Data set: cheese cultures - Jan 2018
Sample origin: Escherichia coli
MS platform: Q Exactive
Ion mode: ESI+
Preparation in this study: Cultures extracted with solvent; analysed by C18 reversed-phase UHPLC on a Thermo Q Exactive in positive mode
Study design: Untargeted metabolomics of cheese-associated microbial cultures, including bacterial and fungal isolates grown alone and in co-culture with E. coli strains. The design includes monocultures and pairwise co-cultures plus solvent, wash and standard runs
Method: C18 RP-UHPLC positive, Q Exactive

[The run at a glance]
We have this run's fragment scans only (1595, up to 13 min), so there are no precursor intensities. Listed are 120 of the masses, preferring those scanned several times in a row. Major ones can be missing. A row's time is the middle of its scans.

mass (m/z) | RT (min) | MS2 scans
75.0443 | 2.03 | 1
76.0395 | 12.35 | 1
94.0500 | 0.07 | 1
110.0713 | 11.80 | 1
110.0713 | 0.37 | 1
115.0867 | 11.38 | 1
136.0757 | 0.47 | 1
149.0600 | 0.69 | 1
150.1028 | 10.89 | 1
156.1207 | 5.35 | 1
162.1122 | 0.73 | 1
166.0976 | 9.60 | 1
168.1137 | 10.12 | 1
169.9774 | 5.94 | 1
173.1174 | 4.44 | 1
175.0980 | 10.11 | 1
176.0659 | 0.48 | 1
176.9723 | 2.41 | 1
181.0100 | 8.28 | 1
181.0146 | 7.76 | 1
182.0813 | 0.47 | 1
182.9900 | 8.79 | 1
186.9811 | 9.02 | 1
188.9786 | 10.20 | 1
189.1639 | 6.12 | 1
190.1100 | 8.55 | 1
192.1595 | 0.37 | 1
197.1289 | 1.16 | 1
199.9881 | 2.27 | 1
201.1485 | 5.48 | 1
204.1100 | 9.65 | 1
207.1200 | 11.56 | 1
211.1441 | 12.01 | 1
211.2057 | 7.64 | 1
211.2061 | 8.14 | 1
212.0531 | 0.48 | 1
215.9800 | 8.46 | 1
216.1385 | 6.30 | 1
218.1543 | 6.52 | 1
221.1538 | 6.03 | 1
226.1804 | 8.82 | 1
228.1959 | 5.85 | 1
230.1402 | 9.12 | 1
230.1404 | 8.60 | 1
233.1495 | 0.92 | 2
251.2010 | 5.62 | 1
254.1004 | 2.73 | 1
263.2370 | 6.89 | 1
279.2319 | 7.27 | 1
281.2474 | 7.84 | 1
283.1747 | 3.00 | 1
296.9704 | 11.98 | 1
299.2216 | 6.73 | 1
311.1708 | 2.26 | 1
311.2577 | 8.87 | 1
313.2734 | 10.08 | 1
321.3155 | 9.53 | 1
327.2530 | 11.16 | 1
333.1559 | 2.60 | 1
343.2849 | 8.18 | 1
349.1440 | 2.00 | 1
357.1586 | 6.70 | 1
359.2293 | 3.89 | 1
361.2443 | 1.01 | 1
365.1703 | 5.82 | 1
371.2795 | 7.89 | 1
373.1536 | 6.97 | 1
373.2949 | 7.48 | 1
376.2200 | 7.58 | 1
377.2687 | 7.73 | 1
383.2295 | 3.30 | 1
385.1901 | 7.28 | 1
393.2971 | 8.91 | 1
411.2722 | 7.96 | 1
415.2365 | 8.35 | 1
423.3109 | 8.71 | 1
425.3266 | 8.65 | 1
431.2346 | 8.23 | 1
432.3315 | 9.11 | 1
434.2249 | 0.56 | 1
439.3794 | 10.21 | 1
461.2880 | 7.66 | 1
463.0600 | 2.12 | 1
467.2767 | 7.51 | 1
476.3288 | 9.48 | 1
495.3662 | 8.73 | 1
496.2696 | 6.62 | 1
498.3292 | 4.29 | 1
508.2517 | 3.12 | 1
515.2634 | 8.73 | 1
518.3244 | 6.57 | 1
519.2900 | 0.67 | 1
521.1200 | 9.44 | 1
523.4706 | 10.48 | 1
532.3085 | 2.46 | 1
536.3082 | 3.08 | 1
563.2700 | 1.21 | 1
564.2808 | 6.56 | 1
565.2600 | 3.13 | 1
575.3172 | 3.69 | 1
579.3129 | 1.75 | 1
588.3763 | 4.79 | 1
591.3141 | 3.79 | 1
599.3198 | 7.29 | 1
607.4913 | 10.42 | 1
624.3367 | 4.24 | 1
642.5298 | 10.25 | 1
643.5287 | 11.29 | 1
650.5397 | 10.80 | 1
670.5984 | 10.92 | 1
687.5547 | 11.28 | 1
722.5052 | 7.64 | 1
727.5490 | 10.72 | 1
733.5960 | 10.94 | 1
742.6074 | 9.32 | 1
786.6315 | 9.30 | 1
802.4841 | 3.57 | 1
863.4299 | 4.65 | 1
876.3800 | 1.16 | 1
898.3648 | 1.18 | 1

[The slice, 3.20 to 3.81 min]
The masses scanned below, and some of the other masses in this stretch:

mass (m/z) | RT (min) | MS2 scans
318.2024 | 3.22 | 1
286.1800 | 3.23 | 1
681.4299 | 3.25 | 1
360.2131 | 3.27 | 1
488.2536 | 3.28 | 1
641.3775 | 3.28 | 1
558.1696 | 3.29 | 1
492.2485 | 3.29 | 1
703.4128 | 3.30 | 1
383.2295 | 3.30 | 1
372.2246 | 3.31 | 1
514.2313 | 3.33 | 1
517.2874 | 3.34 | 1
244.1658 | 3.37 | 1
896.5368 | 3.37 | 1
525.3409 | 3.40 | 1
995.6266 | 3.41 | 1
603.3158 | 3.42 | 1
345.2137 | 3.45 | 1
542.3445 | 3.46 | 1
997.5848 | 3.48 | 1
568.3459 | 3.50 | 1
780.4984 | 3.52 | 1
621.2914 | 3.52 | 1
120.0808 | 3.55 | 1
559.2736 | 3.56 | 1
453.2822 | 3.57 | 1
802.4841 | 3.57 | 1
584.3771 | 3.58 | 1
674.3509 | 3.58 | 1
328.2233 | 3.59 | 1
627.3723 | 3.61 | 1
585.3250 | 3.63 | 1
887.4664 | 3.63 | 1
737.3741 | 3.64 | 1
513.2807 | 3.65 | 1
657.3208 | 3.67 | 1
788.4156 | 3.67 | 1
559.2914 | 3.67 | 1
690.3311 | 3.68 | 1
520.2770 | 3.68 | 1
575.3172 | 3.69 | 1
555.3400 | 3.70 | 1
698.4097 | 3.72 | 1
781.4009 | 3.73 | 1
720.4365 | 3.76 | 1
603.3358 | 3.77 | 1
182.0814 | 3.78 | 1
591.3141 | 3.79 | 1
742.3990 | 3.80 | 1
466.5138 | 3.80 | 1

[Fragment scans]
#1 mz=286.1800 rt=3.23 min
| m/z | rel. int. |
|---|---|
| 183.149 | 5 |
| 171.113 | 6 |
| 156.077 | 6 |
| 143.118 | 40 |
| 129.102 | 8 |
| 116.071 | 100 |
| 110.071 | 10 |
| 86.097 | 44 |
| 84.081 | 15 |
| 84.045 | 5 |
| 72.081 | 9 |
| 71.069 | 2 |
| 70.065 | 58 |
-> Tentative composition C18H24NO2+. The call may need more than this one scan. (p = 0.69).
Peak formulas, by exact mass: 116.071: C5H10NO2+ | 86.097: C5H12N+ | 84.081: C5H10N+ | 84.045: C4H6NO+ | 72.081: C4H10N+ | 70.065: C4H8N+

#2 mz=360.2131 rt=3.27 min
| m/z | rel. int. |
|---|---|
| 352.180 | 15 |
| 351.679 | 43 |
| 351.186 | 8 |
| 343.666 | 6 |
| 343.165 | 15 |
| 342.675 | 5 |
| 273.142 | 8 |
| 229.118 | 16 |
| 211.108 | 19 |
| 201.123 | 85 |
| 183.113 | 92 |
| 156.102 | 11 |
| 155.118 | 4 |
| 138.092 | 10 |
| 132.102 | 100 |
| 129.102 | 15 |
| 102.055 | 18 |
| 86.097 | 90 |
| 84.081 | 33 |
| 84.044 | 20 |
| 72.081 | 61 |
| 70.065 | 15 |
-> Tentatively Glu-Val-Leu, CC(C)CC(NC(=O)C(NC(=O)C(N)CCC(=O)O)C(C)C)C(=O)O or a related isomer (C16H29N3O6, [M+H]+). (p = 0.52).
Peak formulas, by exact mass: 229.118: C10H17N2O4+ | 211.108: C10H15N2O3+ | 201.123: C9H17N2O3+ | 183.113: C9H15N2O2+ | 156.102: C8H14NO2+ | 155.118: C8H15N2O+ | 138.092: C8H12NO+ | 132.102: C6H14NO2+ | 129.102: C6H13N2O+ | 102.055: C4H8NO2+ | 86.097: C5H12N+ | 84.081: C5H10N+ | 84.044: C4H6NO+ | 72.081: C4H10N+ | 70.065: C4H8N+
Ranked candidates for C16H29N3O6 [M+H]+: Glu-Val-Leu, CC(C)CC(NC(=O)C(NC(=O)C(N)CCC(=O)O)C(C)C)C(=O)O: 0.33 | Glu-Val-Ile, CCC(C)C(NC(=O)C(NC(=O)C(N)CCC(=O)O)C(C)C)C(=O)O: 0.05 | not listed: 0.62

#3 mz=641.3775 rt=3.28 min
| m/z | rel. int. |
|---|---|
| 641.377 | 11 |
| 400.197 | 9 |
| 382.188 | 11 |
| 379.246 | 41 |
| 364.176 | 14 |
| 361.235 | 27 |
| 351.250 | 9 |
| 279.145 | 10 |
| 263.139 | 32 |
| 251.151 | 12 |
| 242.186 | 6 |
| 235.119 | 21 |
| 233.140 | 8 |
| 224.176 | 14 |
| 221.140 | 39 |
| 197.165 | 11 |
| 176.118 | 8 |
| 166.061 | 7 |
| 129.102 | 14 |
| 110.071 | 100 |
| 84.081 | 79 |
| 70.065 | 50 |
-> Tentatively CCC(C)C(NC(=O)C(N)CCCCN)C(=O)NC(Cc1cnc[nH]1)C(=O)N1CCCC1C(=O)NC(Cc1ccccc1)C(=O)O or a related isomer (C32H48N8O6, [M+H]+). (p = 0.52). Likely class: Polypeptides.
Peak formulas, by exact mass: 641.377: precursor | 382.188: C20H24N5O3+ | 379.246: C18H31N6O3+ | 361.235: C18H29N6O2+ | 279.145: C13H19N4O3+ | 263.139: C14H19N2O3+ | 251.151: C12H19N4O2+ | 242.186: C12H24N3O2+ | 235.119: C11H15N4O2+ | 233.140: C12H17N4O+ | 224.176: C12H22N3O+ | 197.165: C11H21N2O+ | 176.118: C10H14N3+ | 166.061: C7H8N3O2+ | 129.102: C6H13N2O+ | 110.071: C5H8N3+ | 84.081: C5H10N+ | 70.065: C4H8N+
Ranked candidates for C32H48N8O6 [M+H]+: CCC(C)C(NC(=O)C(N)CCCCN)C(=O)NC(Cc1cnc[nH]1)C(=O)N1CCCC1C(=O)NC(Cc1ccccc1)C(=O)O: 0.24 | CC(C)CC(NC(=O)C(N)CCCCN)C(=O)NC(Cc1cnc[nH]1)C(=O)N1CCCC1C(=O)NC(Cc1ccccc1)C(=O)O (in silico): 0.04 | not listed: 0.72

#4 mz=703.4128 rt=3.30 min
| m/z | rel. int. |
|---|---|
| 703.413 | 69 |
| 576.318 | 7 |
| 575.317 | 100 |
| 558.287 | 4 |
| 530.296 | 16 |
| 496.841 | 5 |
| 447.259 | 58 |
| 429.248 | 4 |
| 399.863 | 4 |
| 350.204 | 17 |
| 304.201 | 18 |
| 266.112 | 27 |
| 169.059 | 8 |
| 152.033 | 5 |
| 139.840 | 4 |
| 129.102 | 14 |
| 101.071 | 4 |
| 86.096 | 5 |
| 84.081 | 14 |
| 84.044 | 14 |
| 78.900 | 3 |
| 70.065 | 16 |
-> C32H56N8NaO8+; most likely C32H56N8O8 as [M+Na]+. No structure assigned. Another ion of the same compound would help confirm this. (p = 0.89).
Peak formulas, by exact mass: 703.413: precursor | 152.033: C5H7NNaO3+ | 129.102: C6H13N2O+ | 86.096: C5H12N+ | 84.081: C5H10N+ | 84.044: C4H6NO+ | 70.065: C4H8N+

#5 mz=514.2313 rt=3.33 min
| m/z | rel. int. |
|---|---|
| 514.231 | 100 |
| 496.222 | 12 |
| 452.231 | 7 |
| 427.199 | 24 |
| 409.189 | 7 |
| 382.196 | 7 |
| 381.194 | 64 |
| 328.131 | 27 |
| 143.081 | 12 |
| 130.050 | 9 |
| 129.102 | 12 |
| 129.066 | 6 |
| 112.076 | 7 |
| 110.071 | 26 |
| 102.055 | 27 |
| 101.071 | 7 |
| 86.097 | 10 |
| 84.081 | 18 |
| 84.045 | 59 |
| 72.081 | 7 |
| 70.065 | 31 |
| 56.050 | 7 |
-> C20H37N5NaO7S+; most likely C20H37N5O7S as [M+Na]+. No structure assigned. (p = 0.88). Likely class: Polypeptides. Another ion of the same compound would help confirm this.
Peak formulas, by exact mass: 514.231: precursor | 496.222: C20H35N5NaO6S+ (H2O lost) | 452.231: C19H35N5NaO4S+ (CH2O3 lost) | 427.199: C17H32N4NaO5S+ (C3H5NO2 lost) | 409.189: C17H30N4NaO4S+ | 328.131: C12H23N3NaO4S+ | 143.081: C6H11N2O2+ | 130.050: C5H8NO3+ | 129.102: C6H13N2O+ | 129.066: C5H9N2O2+ | 110.071: C5H8N3+ | 102.055: C4H8NO2+ | 101.071: C4H9N2O+ | 86.097: C5H12N+ | 84.081: C5H10N+ | 84.045: C4H6NO+ | 72.081: C4H10N+ | 70.065: C4H8N+ | 56.050: C3H6N+

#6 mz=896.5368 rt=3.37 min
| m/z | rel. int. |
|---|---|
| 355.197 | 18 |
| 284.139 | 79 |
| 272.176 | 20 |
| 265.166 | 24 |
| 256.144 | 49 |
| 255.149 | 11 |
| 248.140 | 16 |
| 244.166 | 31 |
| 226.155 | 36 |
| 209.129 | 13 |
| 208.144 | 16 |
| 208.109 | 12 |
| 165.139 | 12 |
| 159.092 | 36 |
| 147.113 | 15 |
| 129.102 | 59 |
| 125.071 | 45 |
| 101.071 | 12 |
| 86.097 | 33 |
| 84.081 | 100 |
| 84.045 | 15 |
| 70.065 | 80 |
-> Fragments with one fitting formula: 165.139 C10H17N2+, 159.092 C10H11N2+, 147.113 C6H15N2O2+, 129.102 C6H13N2O+, 125.071 C6H9N2O+, 101.071 C4H9N2O+, 86.097 C5H12N+, 84.081 C5H10N+, 84.045 C4H6NO+, 70.065 C4H8N+. Often a marker: 159.092 (tryptophan immonium), 86.097 (leucine or isoleucine immonium), 84.081 (lysine or pipecolate immonium); isomers are possible.

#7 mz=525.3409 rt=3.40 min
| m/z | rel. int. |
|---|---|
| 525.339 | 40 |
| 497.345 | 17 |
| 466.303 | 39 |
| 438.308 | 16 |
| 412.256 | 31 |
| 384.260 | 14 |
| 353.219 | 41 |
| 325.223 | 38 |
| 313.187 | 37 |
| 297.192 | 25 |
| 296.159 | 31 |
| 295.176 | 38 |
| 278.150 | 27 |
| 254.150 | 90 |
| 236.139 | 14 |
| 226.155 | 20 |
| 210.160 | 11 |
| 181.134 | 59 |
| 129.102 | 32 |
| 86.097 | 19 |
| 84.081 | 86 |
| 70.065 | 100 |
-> Precursor loses CO to 497.345. Fragments with one fitting formula: 129.102 C6H13N2O+, 86.097 C5H12N+, 84.081 C5H10N+, 70.065 C4H8N+. Often a marker: 86.097 (leucine or isoleucine immonium), 84.081 (lysine or pipecolate immonium), 70.065 (proline immonium); isomers are possible. Ranked ion formulas (unconfirmed): C25H45N6O6+ 0.14.

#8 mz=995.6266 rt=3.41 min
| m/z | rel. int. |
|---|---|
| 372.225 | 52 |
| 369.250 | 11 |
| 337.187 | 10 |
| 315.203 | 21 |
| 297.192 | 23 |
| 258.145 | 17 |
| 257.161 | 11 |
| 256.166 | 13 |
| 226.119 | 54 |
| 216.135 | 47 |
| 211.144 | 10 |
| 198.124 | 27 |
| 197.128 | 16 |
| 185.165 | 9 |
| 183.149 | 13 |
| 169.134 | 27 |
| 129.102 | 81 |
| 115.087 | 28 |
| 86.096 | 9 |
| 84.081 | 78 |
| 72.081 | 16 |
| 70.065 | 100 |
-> Tentative composition C46H83N12O12+. (p = 0.81). Likely class: Polypeptides.
Peak formulas, by exact mass: 258.145: C11H20N3O4+ | 257.161: C11H21N4O3+ | 256.166: C12H22N3O3+ | 226.119: C10H16N3O3+ | 216.135: C9H18N3O3+ | 211.144: C11H19N2O2+ | 198.124: C9H16N3O2+ | 197.128: C10H17N2O2+ | 185.165: C10H21N2O+ | 183.149: C10H19N2O+ | 169.134: C9H17N2O+ | 129.102: C6H13N2O+ | 115.087: C5H11N2O+ | 86.096: C5H12N+ | 84.081: C5H10N+ | 72.081: C4H10N+ | 70.065: C4H8N+

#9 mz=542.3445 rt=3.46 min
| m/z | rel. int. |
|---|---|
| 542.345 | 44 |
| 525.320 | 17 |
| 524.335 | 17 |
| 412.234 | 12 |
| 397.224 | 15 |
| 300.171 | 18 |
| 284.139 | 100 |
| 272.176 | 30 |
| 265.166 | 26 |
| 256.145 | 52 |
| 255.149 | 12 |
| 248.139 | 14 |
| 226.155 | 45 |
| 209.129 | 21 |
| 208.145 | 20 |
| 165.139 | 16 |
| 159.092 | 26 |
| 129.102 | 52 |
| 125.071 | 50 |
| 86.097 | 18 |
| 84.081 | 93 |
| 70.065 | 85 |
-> C28H44N7O4+; most likely C28H43N7O4 as [M+H]+. No structure assigned. (p = 0.71).
Peak formulas, by exact mass: 542.345: precursor | 525.320: C28H41N6O4+ (NH3 lost) | 524.335: C28H42N7O3+ (H2O lost) | 412.234: C22H30N5O3+ | 397.224: C22H29N4O3+ | 300.171: C17H22N3O2+ | 284.139: C16H18N3O2+ | 272.176: C16H22N3O+ | 265.166: C13H21N4O2+ | 256.145: C15H18N3O+ | 255.149: C16H19N2O+ | 248.139: C13H18N3O2+ | 226.155: C11H20N3O2+ | 209.129: C11H17N2O2+ | 208.145: C11H18N3O+ | 165.139: C10H17N2+ | 159.092: C10H11N2+ | 129.102: C6H13N2O+ | 125.071: C6H9N2O+ | 86.097: C5H12N+ | 84.081: C5H10N+ | 70.065: C4H8N+

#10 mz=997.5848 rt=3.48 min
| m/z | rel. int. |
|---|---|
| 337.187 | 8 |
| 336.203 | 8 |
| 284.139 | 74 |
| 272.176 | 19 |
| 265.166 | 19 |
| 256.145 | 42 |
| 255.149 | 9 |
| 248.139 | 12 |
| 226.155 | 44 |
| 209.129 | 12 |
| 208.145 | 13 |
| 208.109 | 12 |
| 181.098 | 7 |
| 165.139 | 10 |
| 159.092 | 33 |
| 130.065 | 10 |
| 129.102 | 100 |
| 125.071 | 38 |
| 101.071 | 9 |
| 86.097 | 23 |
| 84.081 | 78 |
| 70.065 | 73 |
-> Fragments with one fitting formula: 165.139 C10H17N2+, 159.092 C10H11N2+, 130.065 C9H8N+, 129.102 C6H13N2O+, 125.071 C6H9N2O+, 101.071 C4H9N2O+, 86.097 C5H12N+, 84.081 C5H10N+, 70.065 C4H8N+. Often a marker: 159.092 (tryptophan immonium), 86.097 (leucine or isoleucine immonium), 84.081 (lysine or pipecolate immonium); isomers are possible.

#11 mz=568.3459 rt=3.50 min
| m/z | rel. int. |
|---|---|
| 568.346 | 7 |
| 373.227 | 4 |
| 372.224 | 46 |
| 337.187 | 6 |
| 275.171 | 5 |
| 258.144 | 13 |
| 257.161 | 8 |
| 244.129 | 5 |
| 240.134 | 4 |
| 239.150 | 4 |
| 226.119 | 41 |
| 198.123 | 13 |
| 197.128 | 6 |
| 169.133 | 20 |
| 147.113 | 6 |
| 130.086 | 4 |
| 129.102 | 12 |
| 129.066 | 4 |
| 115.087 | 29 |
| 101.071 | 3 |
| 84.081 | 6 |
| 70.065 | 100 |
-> Likely CC(C)C(NC(=O)C1CCCN1)C(=O)N1CCCC1C(=O)NC(CCC(N)=O)C(=O)NC(CCCCN)C(=O)O or a close isomer (C26H45N7O7, [M+H]+). (p = 0.75). Likely class: Polypeptides.
Peak formulas, by exact mass: 568.346: precursor | 372.224: C16H30N5O5+ | 337.187: C16H25N4O4+ | 275.171: C11H23N4O4+ | 258.144: C11H20N3O4+ | 257.161: C11H21N4O3+ | 244.129: C10H18N3O4+ | 226.119: C10H16N3O3+ | 198.123: C9H16N3O2+ | 197.128: C10H17N2O2+ | 169.133: C9H17N2O+ | 147.113: C6H15N2O2+ | 130.086: C6H12NO2+ | 129.102: C6H13N2O+ | 129.066: C5H9N2O2+ | 115.087: C5H11N2O+ | 84.081: C5H10N+ | 70.065: C4H8N+

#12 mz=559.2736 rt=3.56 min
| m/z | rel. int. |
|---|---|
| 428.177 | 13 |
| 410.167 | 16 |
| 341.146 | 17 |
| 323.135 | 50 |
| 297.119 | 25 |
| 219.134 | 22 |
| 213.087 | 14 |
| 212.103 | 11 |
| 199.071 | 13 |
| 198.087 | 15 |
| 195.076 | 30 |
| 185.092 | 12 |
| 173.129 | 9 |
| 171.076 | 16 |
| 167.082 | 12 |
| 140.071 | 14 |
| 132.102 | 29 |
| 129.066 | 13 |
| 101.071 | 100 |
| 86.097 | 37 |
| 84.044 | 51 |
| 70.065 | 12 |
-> Fragments with one fitting formula: 173.129 C8H17N2O2+, 171.076 C7H11N2O3+, 167.082 C8H11N2O2+, 140.071 C7H10NO2+, 132.102 C6H14NO2+, 129.066 C5H9N2O2+, 101.071 C4H9N2O+, 86.097 C5H12N+, 84.044 C4H6NO+, 70.065 C4H8N+. Often a marker: 86.097 (leucine or isoleucine immonium), 84.044 (glutamate or glutamine fragment); isomers are possible.

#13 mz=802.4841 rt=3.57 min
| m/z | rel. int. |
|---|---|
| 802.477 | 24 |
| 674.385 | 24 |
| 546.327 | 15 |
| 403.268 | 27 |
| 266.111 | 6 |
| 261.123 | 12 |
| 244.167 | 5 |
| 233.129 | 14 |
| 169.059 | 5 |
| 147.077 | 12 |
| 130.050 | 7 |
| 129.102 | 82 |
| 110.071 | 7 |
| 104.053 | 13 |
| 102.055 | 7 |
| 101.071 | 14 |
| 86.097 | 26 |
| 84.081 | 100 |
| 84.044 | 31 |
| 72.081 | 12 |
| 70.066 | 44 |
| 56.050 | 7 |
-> Fragments with one fitting formula: 147.077 C5H11N2O3+, 130.050 C5H8NO3+, 129.102 C6H13N2O+, 110.071 C5H8N3+, 102.055 C4H8NO2+, 101.071 C4H9N2O+, 86.097 C5H12N+, 84.081 C5H10N+, 84.044 C4H6NO+, 72.081 C4H10N+, 70.066 C4H8N+, 56.050 C3H6N+. Often a marker: 86.097 (leucine or isoleucine immonium), 84.081 (lysine or pipecolate immonium), 84.044 (glutamate or glutamine fragment); isomers are possible.

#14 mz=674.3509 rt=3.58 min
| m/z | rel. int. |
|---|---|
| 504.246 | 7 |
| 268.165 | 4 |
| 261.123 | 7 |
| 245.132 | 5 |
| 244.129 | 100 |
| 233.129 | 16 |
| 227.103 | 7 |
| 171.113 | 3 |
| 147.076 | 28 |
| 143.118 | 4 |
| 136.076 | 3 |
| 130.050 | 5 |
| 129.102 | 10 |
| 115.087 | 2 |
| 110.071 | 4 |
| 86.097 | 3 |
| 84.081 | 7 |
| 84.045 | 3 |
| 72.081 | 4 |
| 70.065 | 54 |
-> Tentatively CC(N)C(=O)NC(C(=O)N1CCCC1C(=O)NC(Cc1ccc(O)cc1)C(=O)N1CCCC1C(=O)NC(CCC(N)=O)C(=O)O)C(C)C or a related isomer (C32H47N7O9, [M+H]+). (p = 0.56). Likely class: Carboxylic acids and derivatives.
Peak formulas, by exact mass: 504.246: C24H34N5O7+ | 261.123: C14H17N2O3+ | 244.129: C10H18N3O4+ | 233.129: C13H17N2O2+ | 227.103: C10H15N2O4+ | 147.076: C5H11N2O3+ | 143.118: C7H15N2O+ | 130.050: C5H8NO3+ | 129.102: C6H13N2O+ | 84.081: C5H10N+ | 72.081: C4H10N+ | 70.065: C4H8N+

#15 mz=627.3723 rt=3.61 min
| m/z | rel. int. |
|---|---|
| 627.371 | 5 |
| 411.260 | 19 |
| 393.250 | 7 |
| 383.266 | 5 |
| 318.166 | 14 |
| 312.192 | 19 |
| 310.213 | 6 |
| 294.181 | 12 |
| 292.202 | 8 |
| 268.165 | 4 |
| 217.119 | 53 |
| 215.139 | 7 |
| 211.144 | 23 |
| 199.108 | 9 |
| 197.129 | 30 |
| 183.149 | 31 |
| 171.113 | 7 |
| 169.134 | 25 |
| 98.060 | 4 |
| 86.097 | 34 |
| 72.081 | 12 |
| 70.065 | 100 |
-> Tentatively CCC(C)C(NC(=O)C1CCCN1C(=O)C(N)C(C)C)C(=O)NC(C(=O)N1CCCC1C(=O)NC(C(=O)O)C(C)O)C(C)O or a related isomer (C29H50N6O9, [M+H]+). (p = 0.52). Likely class: Polypeptides.
Peak formulas, by exact mass: 627.371: precursor | 318.166: C13H24N3O6+ | 312.192: C15H26N3O4+ | 310.213: C16H28N3O3+ | 294.181: C15H24N3O3+ | 292.202: C16H26N3O2+ | 268.165: C13H22N3O3+ | 217.119: C9H17N2O4+ | 215.139: C10H19N2O3+ | 211.144: C11H19N2O2+ | 199.108: C9H15N2O3+ | 197.129: C10H17N2O2+ | 183.149: C10H19N2O+ | 171.113: C8H15N2O2+ | 169.134: C9H17N2O+ | 86.097: C5H12N+ | 72.081: C4H10N+ | 70.065: C4H8N+
Ranked candidates for C29H50N6O9 [M+H]+: CCC(C)C(NC(=O)C1CCCN1C(=O)C(N)C(C)C)C(=O)NC(C(=O)N1CCCC1C(=O)NC(C(=O)O)C(C)O)C(C)O: 0.12 | CC(C)CC(NC(=O)C1CCCN1C(=O)C(N)C(C)C)C(=O)NC(C(=O)N1CCCC1C(=O)NC(C(=O)O)C(C)O)C(C)O (in silico): 0.03 | not listed: 0.85

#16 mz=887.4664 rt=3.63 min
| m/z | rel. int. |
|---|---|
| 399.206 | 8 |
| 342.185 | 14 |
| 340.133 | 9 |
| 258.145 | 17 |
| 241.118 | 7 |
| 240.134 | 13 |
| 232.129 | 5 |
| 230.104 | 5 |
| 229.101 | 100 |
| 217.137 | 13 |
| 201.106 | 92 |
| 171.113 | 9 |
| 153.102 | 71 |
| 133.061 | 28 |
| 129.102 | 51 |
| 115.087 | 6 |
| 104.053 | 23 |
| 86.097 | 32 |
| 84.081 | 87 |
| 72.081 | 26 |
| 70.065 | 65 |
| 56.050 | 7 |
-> Tentative composition C38H67N10O12S+. (p = 0.77).
Peak formulas, by exact mass: 232.129: C9H18N3O4+ | 217.137: C10H21N2OS+ | 171.113: C8H15N2O2+ | 153.102: C8H13N2O+ | 133.061: C4H9N2O3+ | 129.102: C6H13N2O+ | 115.087: C5H11N2O+ | 104.053: C4H10NS+ | 86.097: C5H12N+ | 84.081: C5H10N+ | 72.081: C4H10N+ | 70.065: C4H8N+ | 56.050: C3H6N+

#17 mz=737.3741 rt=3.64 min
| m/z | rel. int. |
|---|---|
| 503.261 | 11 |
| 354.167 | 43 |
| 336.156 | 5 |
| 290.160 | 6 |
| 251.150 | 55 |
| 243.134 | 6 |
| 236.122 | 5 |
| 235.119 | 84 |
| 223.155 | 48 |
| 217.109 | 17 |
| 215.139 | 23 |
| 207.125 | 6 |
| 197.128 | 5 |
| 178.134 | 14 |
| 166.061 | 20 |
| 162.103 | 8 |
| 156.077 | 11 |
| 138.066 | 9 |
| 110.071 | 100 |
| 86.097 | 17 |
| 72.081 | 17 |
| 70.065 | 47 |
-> Tentative composition C35H49N10O8+. (p = 0.70).
Peak formulas, by exact mass: 243.134: C11H19N2O4+ | 235.119: C11H15N4O2+ | 223.155: C11H19N4O+ | 217.109: C11H13N4O+ | 215.139: C10H19N2O3+ | 207.125: C10H15N4O+ | 197.128: C10H17N2O2+ | 178.134: C10H16N3+ | 166.061: C7H8N3O2+ | 162.103: C9H12N3+ | 156.077: C6H10N3O2+ | 138.066: C6H8N3O+ | 110.071: C5H8N3+ | 86.097: C5H12N+ | 72.081: C4H10N+ | 70.065: C4H8N+

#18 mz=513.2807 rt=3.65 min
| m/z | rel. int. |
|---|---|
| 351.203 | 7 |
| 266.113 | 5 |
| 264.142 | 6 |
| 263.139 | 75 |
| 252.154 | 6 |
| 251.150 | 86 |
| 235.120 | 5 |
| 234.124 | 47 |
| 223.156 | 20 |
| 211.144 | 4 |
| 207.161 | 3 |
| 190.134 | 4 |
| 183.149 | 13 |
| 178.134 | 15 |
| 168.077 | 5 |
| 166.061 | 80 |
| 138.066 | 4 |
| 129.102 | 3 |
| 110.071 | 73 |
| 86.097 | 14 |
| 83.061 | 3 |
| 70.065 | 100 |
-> Tentatively Angiotensin I/II (5-8), CCC(C)C(N)C(=O)NC(Cc1cnc[nH]1)C(=O)N1CCCC1C(=O)NC(Cc1ccccc1)C(=O)O or a related isomer (C26H36N6O5, [M+H]+). (p = 0.52). Likely class: Polypeptides.
Peak formulas, by exact mass: 351.203: C17H27N4O4+ | 266.113: C12H16N3O4+ | 263.139: C14H19N2O3+ | 251.150: C12H19N4O2+ | 234.124: C12H16N3O2+ | 223.156: C11H19N4O+ | 190.134: C11H16N3+ | 183.149: C10H19N2O+ | 178.134: C10H16N3+ | 168.077: C7H10N3O2+ | 166.061: C7H8N3O2+ | 110.071: C5H8N3+ | 86.097: C5H12N+ | 70.065: C4H8N+

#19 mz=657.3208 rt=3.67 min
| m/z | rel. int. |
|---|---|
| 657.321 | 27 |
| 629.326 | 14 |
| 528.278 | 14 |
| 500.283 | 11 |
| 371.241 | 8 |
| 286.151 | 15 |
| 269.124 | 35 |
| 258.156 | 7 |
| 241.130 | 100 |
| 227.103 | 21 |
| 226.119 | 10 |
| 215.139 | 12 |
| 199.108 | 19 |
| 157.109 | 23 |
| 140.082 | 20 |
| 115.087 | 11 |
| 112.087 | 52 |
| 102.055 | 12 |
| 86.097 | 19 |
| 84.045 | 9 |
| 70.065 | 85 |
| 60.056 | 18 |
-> Precursor loses CO to 629.326, C5H7NO3 to 528.278. Fragments with one fitting formula: 157.109 C6H13N4O+, 140.082 C6H10N3O+, 115.087 C5H11N2O+, 112.087 C5H10N3+, 102.055 C4H8NO2+, 86.097 C5H12N+, 84.045 C4H6NO+, 70.065 C4H8N+. Often a marker: 86.097 (leucine or isoleucine immonium), 70.065 (proline immonium); isomers are possible.

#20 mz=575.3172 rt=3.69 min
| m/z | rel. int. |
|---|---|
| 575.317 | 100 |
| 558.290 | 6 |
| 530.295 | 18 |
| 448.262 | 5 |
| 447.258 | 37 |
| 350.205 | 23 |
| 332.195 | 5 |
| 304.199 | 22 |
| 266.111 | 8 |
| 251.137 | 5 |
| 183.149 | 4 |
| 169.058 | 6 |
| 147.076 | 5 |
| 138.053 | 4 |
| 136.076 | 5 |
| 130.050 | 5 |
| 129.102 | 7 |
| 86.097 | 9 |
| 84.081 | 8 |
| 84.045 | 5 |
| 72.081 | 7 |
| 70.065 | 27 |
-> Tentatively CC(C)CC(N)C(=O)N1CCCC1C(=O)NC(C(=O)N1CCCC1C(=O)NC(CCC(N)=O)C(=O)O)C(C)C or a related isomer (C26H44N6O7, [M+Na]+). (p = 0.50).
Peak formulas, by exact mass: 575.317: precursor | 558.290: C26H41N5NaO7+ (NH3 lost) | 530.295: C25H41N5NaO6+ (CH3NO lost) | 350.205: C16H29N3NaO4+ | 332.195: C16H27N3NaO3+ | 266.111: C10H17N3NaO4+ | 251.137: C11H20N2NaO3+ | 183.149: C10H19N2O+ | 169.058: C5H10N2NaO3+ | 147.076: C5H11N2O3+ | 138.053: C5H9NNaO2+ | 136.076: C8H10NO+ | 130.050: C5H8NO3+ | 129.102: C6H13N2O+ | 86.097: C5H12N+ | 84.081: C5H10N+ | 84.045: C4H6NO+ | 72.081: C4H10N+ | 70.065: C4H8N+
Ranked candidates for C26H44N6O7 [M+Na]+: CC(C)CC(N)C(=O)N1CCCC1C(=O)NC(C(=O)N1CCCC1C(=O)NC(CCC(N)=O)C(=O)O)C(C)C: 0.30 | CCC(C)C(N)C(=O)N1CCCC1C(=O)NC(C(=O)N1CCCC1C(=O)NC(CCC(N)=O)C(=O)O)C(C)C (in silico): 0.05 | not listed: 0.65

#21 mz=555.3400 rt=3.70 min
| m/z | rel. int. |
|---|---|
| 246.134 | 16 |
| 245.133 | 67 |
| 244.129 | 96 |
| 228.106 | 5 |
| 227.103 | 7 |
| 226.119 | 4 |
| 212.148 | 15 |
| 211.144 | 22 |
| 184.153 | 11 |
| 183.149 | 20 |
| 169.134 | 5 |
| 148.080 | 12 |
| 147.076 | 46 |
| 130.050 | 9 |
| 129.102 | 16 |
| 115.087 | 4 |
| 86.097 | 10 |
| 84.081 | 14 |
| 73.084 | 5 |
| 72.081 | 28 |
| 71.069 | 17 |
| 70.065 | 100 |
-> Fragments with one fitting formula: 169.134 C9H17N2O+, 147.076 C5H11N2O3+, 130.050 C5H8NO3+, 129.102 C6H13N2O+, 86.097 C5H12N+, 84.081 C5H10N+, 72.081 C4H10N+, 70.065 C4H8N+. Often a marker: 70.065 (proline immonium); isomers are possible.

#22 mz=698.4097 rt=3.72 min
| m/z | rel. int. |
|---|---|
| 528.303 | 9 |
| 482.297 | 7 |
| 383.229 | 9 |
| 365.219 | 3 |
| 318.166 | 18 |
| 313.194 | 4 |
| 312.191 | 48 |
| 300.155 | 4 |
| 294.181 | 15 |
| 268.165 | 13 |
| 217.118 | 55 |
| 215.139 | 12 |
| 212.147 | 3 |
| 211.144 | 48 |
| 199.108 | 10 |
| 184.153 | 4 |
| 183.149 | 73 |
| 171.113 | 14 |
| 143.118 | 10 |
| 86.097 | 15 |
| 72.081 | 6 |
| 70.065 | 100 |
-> C32H56N7O10+; most likely C32H55N7O10 as [M+H]+. No structure assigned. (p = 0.84).
Peak formulas, by exact mass: 528.303: C24H42N5O8+ | 318.166: C13H24N3O6+ | 312.191: C15H26N3O4+ | 294.181: C15H24N3O3+ | 268.165: C13H22N3O3+ | 217.118: C9H17N2O4+ | 215.139: C10H19N2O3+ | 211.144: C11H19N2O2+ | 199.108: C9H15N2O3+ | 183.149: C10H19N2O+ | 171.113: C8H15N2O2+ | 143.118: C7H15N2O+ | 86.097: C5H12N+ | 72.081: C4H10N+ | 70.065: C4H8N+

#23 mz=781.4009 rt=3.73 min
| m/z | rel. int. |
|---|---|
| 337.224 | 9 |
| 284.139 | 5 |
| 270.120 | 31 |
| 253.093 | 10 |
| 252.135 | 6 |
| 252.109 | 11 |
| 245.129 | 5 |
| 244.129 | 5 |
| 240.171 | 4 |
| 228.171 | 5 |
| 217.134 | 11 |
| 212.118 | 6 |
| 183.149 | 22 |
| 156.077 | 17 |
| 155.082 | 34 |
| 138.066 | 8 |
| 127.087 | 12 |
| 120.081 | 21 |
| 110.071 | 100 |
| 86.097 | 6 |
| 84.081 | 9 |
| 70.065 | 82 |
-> Fragments with one fitting formula: 156.077 C6H10N3O2+, 155.082 C7H11N2O2+, 138.066 C6H8N3O+, 127.087 C6H11N2O+, 120.081 C8H10N+, 110.071 C5H8N3+, 86.097 C5H12N+, 84.081 C5H10N+, 70.065 C4H8N+. Often a marker: 120.081 (phenylalanine immonium), 110.071 (histidine immonium), 70.065 (proline immonium); isomers are possible.

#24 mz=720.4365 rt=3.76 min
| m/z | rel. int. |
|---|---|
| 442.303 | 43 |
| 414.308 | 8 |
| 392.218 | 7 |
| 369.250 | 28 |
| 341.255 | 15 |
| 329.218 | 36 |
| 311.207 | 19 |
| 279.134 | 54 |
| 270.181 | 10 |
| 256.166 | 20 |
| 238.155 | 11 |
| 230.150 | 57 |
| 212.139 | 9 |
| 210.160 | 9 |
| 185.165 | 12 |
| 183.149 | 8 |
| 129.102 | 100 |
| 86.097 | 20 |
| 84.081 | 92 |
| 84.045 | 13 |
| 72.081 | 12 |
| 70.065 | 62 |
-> Fragments with one fitting formula: 129.102 C6H13N2O+, 86.097 C5H12N+, 84.081 C5H10N+, 84.045 C4H6NO+, 72.081 C4H10N+, 70.065 C4H8N+. Often a marker: 86.097 (leucine or isoleucine immonium), 84.081 (lysine or pipecolate immonium), 70.065 (proline immonium); isomers are possible.

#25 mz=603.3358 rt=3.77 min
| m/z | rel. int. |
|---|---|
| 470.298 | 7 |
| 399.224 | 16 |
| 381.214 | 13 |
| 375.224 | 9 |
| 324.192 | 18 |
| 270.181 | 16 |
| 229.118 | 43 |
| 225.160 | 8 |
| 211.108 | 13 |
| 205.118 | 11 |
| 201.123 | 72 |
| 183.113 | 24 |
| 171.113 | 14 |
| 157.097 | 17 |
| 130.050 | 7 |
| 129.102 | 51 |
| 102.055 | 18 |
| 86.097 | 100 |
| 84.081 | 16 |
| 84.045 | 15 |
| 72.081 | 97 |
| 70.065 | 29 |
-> Tentative composition C26H47N6O10+. Another ion of the same compound would help confirm this. (p = 0.52).
Peak formulas, by exact mass: 375.224: C16H31N4O6+ | 324.192: C16H26N3O4+ | 270.181: C13H24N3O3+ | 229.118: C10H17N2O4+ | 225.160: C12H21N2O2+ | 211.108: C10H15N2O3+ | 205.118: C8H17N2O4+ | 201.123: C9H17N2O3+ | 183.113: C9H15N2O2+ | 171.113: C8H15N2O2+ | 157.097: C7H13N2O2+ | 130.050: C5H8NO3+ | 129.102: C6H13N2O+ | 102.055: C4H8NO2+ | 86.097: C5H12N+ | 84.081: C5H10N+ | 84.045: C4H6NO+ | 72.081: C4H10N+ | 70.065: C4H8N+

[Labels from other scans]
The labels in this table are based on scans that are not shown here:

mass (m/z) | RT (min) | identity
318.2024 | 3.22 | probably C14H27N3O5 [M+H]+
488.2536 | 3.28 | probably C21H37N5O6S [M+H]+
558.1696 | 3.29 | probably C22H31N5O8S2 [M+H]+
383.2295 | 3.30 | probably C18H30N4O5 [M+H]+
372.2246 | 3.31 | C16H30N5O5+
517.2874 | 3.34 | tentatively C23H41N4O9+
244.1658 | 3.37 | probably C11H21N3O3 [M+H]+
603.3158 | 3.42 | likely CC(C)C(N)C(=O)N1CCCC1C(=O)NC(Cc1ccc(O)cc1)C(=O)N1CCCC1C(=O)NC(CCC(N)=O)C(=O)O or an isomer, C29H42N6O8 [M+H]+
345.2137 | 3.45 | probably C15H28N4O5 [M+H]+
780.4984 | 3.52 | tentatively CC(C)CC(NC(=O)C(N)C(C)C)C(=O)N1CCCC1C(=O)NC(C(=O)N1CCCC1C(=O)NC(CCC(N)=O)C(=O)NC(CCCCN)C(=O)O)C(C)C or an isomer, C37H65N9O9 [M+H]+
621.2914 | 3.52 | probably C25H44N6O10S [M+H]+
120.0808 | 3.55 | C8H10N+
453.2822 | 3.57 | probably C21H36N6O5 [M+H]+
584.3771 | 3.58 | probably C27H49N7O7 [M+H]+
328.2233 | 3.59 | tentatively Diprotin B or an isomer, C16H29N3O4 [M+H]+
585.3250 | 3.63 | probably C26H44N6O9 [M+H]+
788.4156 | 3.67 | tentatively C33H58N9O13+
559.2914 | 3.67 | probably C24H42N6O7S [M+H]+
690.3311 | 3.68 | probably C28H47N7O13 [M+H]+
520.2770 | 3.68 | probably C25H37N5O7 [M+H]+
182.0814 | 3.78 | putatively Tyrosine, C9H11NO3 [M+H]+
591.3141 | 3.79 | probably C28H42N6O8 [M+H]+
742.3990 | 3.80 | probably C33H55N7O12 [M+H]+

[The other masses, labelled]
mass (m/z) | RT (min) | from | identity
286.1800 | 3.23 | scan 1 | tentatively C18H24NO2+
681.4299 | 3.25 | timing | probably [M+H]+ of the molecule that gives 703.4128 (C32H56N8O8)
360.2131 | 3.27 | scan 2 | tentatively Glu-Val-Leu or an isomer, C16H29N3O6 [M+H]+
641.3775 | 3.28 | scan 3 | tentatively CCC(C)C(NC(=O)C(N)CCCCN)C(=O)NC(Cc1cnc[nH]1)C(=O)N1CCCC1C(=O)NC(Cc1ccccc1)C(=O)O or an isomer, C32H48N8O6 [M+H]+
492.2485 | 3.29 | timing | probably [M+H]+ of the molecule that gives 514.2313 (C20H37N5O7S)
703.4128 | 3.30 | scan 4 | probably C32H56N8O8 [M+Na]+
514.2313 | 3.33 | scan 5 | probably C20H37N5O7S [M+Na]+
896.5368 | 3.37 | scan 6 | not assigned
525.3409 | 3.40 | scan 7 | not assigned
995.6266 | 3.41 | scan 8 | tentatively C46H83N12O12+
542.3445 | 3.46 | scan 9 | probably C28H43N7O4 [M+H]+
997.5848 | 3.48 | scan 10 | not assigned
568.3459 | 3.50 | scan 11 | likely CC(C)C(NC(=O)C1CCCN1)C(=O)N1CCCC1C(=O)NC(CCC(N)=O)C(=O)NC(CCCCN)C(=O)O or an isomer, C26H45N7O7 [M+H]+
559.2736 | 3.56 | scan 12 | not assigned
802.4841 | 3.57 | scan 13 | not assigned
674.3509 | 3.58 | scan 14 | tentatively CC(N)C(=O)NC(C(=O)N1CCCC1C(=O)NC(Cc1ccc(O)cc1)C(=O)N1CCCC1C(=O)NC(CCC(N)=O)C(=O)O)C(C)C or an isomer, C32H47N7O9 [M+H]+
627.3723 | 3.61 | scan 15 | tentatively CCC(C)C(NC(=O)C1CCCN1C(=O)C(N)C(C)C)C(=O)NC(C(=O)N1CCCC1C(=O)NC(C(=O)O)C(C)O)C(C)O or an isomer, C29H50N6O9 [M+H]+
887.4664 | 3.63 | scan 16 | tentatively C38H67N10O12S+
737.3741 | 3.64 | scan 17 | tentatively C35H49N10O8+
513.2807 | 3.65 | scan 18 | tentatively Angiotensin I/II (5-8) or an isomer, C26H36N6O5 [M+H]+
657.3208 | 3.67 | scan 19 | not assigned
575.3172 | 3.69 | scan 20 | tentatively CC(C)CC(N)C(=O)N1CCCC1C(=O)NC(C(=O)N1CCCC1C(=O)NC(CCC(N)=O)C(=O)O)C(C)C or an isomer, C26H44N6O7 [M+Na]+
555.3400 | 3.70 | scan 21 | not assigned
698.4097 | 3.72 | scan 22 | probably C32H55N7O10 [M+H]+
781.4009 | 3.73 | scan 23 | not assigned
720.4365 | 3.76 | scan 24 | not assigned
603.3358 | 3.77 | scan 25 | tentatively C26H47N6O10+
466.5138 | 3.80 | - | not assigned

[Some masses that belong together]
- At 3.30 min, 2 masses probably come from one molecule, C32H56N8O8: 703.4128 [M+Na]+ and 681.4299 [M+H]+.
- At 3.33 min, 2 masses probably come from one molecule, C20H37N5O7S: 514.2313 [M+Na]+ and 492.2485 [M+H]+.